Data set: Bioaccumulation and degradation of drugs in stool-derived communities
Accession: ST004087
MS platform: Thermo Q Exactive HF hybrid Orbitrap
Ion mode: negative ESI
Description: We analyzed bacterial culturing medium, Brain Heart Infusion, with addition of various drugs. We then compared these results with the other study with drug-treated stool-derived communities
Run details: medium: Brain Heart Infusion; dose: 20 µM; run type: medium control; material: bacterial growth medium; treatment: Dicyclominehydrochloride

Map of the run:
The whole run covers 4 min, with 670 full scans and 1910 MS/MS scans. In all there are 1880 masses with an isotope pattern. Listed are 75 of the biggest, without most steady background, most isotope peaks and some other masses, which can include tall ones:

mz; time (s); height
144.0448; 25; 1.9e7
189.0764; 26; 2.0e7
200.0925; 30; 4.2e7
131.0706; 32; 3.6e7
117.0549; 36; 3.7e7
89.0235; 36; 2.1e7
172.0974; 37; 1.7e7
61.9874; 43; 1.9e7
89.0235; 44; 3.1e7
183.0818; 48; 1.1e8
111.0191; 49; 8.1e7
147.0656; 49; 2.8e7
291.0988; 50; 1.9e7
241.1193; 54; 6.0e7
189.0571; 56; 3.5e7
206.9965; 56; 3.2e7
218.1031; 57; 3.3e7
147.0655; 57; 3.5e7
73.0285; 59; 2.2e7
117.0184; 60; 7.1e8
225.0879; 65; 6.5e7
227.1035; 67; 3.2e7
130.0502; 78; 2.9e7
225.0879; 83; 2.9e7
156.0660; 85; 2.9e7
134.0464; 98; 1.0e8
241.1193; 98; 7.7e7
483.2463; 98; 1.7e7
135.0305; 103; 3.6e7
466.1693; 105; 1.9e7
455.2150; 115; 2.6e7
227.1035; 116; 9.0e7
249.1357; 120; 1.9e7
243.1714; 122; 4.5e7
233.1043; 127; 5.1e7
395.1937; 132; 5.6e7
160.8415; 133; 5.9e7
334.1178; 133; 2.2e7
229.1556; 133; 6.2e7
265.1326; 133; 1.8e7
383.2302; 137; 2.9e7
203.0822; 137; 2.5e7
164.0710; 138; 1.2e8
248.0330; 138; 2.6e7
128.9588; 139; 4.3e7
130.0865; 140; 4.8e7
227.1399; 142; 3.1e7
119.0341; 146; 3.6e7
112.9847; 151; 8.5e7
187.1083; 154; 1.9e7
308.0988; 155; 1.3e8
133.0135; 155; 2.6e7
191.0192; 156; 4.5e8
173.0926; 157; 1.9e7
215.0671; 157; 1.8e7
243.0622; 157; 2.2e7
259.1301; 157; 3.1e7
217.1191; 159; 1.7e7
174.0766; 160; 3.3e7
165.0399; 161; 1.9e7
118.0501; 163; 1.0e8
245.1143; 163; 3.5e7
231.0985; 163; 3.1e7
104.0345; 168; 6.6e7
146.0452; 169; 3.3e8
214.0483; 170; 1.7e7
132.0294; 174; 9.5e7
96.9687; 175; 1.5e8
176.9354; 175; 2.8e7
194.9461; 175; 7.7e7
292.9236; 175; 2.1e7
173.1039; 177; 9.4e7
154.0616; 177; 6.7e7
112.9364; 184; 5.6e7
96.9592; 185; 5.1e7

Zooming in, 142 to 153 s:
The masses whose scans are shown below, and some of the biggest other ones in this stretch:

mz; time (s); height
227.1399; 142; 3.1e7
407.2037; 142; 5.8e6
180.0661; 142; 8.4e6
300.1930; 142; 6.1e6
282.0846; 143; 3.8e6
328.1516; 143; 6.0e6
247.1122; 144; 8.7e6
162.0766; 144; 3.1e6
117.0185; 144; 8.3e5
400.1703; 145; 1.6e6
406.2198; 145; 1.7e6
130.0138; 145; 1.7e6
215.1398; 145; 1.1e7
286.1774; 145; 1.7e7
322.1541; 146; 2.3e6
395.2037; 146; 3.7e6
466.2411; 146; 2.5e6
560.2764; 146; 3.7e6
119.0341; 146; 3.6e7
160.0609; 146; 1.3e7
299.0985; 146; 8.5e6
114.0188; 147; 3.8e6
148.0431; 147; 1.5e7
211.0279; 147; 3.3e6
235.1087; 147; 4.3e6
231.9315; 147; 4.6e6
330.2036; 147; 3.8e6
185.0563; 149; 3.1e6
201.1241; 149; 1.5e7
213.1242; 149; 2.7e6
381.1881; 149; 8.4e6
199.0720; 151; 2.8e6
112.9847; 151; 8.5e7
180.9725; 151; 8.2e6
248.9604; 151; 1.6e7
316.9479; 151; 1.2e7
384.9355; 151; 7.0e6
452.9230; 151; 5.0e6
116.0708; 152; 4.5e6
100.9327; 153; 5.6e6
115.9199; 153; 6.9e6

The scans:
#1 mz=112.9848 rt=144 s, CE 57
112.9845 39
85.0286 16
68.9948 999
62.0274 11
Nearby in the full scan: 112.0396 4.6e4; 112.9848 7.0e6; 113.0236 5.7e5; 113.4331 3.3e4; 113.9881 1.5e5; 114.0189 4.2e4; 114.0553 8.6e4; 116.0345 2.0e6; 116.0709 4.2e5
Tentatively Trifluoroacetic acid, O=C(O)C(F)(F)F (C2HF3O2, [M-H]-).
Peak formulas, by exact mass:
112.9845: precursor
68.9948: CF3-
Candidates for C2HF3O2 [M-H]-, with the chance of each:
0.60 Trifluoroacetic acid, O=C(O)C(F)(F)F
0.40 none of these

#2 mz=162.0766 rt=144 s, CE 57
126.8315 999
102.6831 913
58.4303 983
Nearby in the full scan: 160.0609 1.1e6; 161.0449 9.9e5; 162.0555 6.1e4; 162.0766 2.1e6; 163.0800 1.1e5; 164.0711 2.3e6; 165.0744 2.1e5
Tentative composition C6H12NO4-. This ion alone may not settle the call. Much of the strong signal is not assigned to this ion.

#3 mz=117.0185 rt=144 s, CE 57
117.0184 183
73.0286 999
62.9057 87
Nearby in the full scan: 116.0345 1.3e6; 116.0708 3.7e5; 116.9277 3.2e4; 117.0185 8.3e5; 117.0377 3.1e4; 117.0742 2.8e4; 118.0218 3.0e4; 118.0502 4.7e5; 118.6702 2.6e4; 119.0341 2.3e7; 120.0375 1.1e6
Ion formula C4H5O4-; adduct and structure open. A better scan would help confirm this.
Peak formulas, by exact mass:
117.0184: precursor
73.0286: C3H5O2-

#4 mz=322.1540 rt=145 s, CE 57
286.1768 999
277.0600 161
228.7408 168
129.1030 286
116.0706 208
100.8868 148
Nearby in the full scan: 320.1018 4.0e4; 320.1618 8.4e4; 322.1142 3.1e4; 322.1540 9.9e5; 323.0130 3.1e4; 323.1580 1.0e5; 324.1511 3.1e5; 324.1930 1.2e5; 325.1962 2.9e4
C13H25ClN3O4-; most likely C13H25N3O4 as [M+Cl]-. No structure assigned.
Peak formulas, by exact mass:
286.1768: C13H24N3O4-
129.1030: C6H13N2O-
116.0706: C5H10NO2-
Candidates for C13H25N3O4 [M+Cl]-, with the chance of each:
0.11 Ile-Gly-Val, CCC(C)C(N)C(=O)NCC(=O)NC(C(=O)O)C(C)C
0.10 Leu-Gly-Val, CC(C)CC(N)C(=O)NCC(=O)NC(C(=O)O)C(C)C
0.79 none of these

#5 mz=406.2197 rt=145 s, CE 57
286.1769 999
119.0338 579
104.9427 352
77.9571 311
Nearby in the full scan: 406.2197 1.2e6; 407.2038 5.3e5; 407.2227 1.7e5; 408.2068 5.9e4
Tentative composition C15H37NO9P-.
Peak formulas, by exact mass:
286.1769: C11H29NO5P-
119.0338: C4H7O4-

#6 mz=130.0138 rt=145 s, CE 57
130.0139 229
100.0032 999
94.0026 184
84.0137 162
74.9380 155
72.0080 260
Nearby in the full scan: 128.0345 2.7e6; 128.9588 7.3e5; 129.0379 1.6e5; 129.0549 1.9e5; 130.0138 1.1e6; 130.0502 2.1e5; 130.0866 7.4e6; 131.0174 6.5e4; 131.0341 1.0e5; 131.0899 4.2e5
C4H4NO4-; most likely C4H5NO4 as [M-H]-. No structure assigned. The spectrum may be mixed.
Peak formulas, by exact mass:
130.0139: precursor
100.0032: C3H2NO3-
72.0080: C2H2NO2-

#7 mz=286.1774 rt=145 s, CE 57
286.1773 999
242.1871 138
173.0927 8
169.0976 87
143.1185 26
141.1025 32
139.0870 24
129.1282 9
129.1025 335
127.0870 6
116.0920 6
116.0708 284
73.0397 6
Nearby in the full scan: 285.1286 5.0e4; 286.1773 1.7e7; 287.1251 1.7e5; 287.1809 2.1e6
Appears at about the same time as scan 4, and together they fit one molecule, C13H25N3O4, as [M+Cl]- there and [M-H]- here. The ion is then C13H24N3O4-.
Peak formulas, by exact mass:
286.1773: precursor
242.1871: C12H24N3O2-
169.0976: C8H13N2O2-
143.1185: C7H15N2O-
141.1025: C7H13N2O-
139.0870: C7H11N2O-
129.1025: C6H13N2O-
116.0708: C5H10NO2-

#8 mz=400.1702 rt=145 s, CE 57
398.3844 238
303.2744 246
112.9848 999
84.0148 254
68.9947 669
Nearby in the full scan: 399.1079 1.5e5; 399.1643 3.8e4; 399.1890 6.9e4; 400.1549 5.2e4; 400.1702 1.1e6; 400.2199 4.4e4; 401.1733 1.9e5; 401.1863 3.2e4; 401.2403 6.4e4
Elutes with scan 4, and the two masses fit one molecule, C13H25N3O4, as [M+Cl]- there and [M+CF3COO]- here. The ion is then C15H25F3N3O6-.
Peak formulas, by exact mass:
112.9848: C2F3O2-
68.9947: CF3-

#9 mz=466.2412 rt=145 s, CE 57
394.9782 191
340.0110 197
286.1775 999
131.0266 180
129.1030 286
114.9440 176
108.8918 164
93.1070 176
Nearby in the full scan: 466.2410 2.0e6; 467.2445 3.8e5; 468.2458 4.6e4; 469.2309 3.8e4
Tentative composition C17H41NO11P-. This ion alone may not settle the call. Much of the strong signal is not assigned to this ion.

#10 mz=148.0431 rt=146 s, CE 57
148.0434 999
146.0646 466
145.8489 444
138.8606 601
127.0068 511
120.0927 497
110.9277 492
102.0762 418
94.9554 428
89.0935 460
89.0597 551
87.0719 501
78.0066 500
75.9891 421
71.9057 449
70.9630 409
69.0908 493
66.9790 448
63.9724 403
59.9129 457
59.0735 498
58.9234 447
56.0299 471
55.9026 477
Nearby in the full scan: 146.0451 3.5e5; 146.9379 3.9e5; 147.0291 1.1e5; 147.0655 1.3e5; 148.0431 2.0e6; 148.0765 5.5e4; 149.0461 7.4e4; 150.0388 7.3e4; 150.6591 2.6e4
Tentative composition C5H10NO2S-. A better scan would help confirm this. Much of the strong signal is not assigned to this ion.

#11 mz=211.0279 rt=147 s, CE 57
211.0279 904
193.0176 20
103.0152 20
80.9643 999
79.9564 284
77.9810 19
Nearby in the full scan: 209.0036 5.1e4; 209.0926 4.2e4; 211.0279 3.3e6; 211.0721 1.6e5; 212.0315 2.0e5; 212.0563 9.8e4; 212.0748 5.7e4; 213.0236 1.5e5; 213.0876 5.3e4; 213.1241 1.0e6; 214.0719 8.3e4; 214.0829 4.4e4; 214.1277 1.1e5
C6H11O6S-; most likely C6H12O6S as [M-H]-. No structure assigned.
Peak formulas, by exact mass:
211.0279: precursor
80.9643: HO3S-

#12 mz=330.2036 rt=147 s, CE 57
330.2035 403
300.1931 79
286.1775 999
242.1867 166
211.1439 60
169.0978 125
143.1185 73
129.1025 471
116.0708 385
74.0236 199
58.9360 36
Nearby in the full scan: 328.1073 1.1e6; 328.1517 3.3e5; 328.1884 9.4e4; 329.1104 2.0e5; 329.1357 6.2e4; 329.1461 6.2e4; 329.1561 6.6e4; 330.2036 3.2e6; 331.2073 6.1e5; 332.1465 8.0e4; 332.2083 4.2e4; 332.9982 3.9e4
C15H28N3O5-; most likely C15H29N3O5 as [M-H]-. No structure assigned.
Peak formulas, by exact mass:
330.2035: precursor
300.1931: C14H26N3O4-
286.1775: C13H24N3O4-
242.1867: C12H24N3O2-
211.1439: C11H19N2O2-
169.0978: C8H13N2O2-
143.1185: C7H15N2O-
129.1025: C6H13N2O-
116.0708: C5H10NO2-
74.0236: C2H4NO2-
Candidates for C15H29N3O5 [M-H]-, with the chance of each:
0.15 Leu-Thr-Val, CC(C)CC(N)C(=O)NC(C(=O)NC(C(=O)O)C(C)C)C(C)O
0.11 Ile-Thr-Val, CCC(C)C(N)C(=O)NC(C(=O)NC(C(=O)O)C(C)C)C(C)O
0.74 none of these

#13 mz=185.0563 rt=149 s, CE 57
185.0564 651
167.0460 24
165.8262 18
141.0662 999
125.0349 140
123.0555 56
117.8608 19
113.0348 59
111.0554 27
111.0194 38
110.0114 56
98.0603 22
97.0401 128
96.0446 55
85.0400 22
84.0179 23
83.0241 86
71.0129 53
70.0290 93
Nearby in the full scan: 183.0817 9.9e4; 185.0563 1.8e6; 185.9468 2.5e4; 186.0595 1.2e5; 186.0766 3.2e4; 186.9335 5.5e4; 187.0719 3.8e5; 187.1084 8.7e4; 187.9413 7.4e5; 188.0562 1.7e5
Ion formula C7H9N2O4-; adduct and structure open. Likely class: Carboxylic acids and derivatives.
Peak formulas, by exact mass:
185.0564: precursor
141.0662: C6H9N2O2-
125.0349: C5H5N2O2-
123.0555: C6H7N2O-
113.0348: C4H5N2O2-
97.0401: C4H5N2O-
96.0446: C5H6NO-
83.0241: C3H3N2O-
71.0129: C3H3O2-
70.0290: C3H4NO-

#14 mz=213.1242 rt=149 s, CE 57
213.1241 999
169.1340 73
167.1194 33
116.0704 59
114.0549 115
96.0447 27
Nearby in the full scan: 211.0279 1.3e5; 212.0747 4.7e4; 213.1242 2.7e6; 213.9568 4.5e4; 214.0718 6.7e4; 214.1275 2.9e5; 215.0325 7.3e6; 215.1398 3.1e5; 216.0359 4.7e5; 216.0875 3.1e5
Ion formula C10H17N2O3-; adduct and structure open. Likely class: Carboxylic acids and derivatives.
Peak formulas, by exact mass:
213.1241: precursor
169.1340: C9H17N2O-
167.1194: C9H15N2O-
116.0704: C5H10NO2-
114.0549: C5H8NO2-
96.0447: C5H6NO-

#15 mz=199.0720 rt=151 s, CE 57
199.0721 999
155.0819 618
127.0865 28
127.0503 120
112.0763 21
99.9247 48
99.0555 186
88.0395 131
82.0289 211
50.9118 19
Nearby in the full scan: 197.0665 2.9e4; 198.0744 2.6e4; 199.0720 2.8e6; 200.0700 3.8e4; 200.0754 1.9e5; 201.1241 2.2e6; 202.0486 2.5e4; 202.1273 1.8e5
Ion formula C8H11N2O4-; adduct and structure open. Likely class: Carboxylic acids and derivatives.
Peak formulas, by exact mass:
199.0721: precursor
155.0819: C7H11N2O2-
127.0865: C6H11N2O-
127.0503: C5H7N2O2-
99.0555: C4H7N2O-
88.0395: C3H6NO2-
82.0289: C4H4NO-

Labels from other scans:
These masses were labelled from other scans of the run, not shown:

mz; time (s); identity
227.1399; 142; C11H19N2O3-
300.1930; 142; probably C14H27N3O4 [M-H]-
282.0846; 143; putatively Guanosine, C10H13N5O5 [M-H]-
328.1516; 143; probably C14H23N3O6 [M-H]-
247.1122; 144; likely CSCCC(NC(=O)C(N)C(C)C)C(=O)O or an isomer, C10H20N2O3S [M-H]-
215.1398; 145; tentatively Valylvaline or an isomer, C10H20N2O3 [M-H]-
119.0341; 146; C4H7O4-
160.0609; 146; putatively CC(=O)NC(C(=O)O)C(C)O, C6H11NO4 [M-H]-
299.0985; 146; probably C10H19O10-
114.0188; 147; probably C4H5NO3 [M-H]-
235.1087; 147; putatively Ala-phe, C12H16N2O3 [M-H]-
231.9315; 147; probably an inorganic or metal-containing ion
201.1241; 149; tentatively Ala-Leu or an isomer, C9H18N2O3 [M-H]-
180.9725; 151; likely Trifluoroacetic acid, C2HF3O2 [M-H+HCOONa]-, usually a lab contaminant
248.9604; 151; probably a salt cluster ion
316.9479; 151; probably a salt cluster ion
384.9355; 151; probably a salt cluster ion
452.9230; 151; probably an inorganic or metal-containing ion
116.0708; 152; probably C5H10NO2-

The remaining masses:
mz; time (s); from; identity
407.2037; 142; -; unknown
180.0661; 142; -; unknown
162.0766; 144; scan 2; tentatively C6H12NO4- (the spectrum may be mixed)
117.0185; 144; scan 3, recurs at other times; probably C4H5O4- (perhaps background, or a peak's tail)
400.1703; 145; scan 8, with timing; probably [M+CF3COO]- of the molecule that gives 322.1541 (C13H25N3O4)
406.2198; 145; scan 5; tentatively C15H37NO9P-
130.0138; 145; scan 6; probably C4H5NO4 [M-H]- (the spectrum may be mixed)
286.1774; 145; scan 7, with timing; probably [M-H]- of the molecule that gives 322.1541 (C13H25N3O4)
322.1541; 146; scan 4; probably C13H25N3O4 [M+Cl]-
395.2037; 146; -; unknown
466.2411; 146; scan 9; tentatively C17H41NO11P- (the spectrum may be mixed)
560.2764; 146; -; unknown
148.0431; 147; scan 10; tentatively C5H10NO2S- (the spectrum may be mixed)
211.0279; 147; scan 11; probably C6H12O6S [M-H]-
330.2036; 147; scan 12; probably C15H29N3O5 [M-H]-
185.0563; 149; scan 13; C7H9N2O4-
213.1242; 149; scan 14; C10H17N2O3-
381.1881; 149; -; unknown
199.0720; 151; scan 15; C8H11N2O4-
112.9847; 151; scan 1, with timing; probably [M-H]- of the molecule that gives 180.9725 (likely Trifluoroacetic acid), usually a lab contaminant
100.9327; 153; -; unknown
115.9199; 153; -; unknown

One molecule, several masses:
- At 146 s, 3 masses probably come from one molecule, C13H25N3O4: 322.1541 [M+Cl]-, 286.1774 [M-H]- and 400.1703 [M+CF3COO]-.
- At 151 s, 2 masses probably come from one molecule, likely Trifluoroacetic acid (C2HF3O2), usually a lab contaminant: 180.9725 [M-H+HCOONa]- and 112.9847 [M-H]-.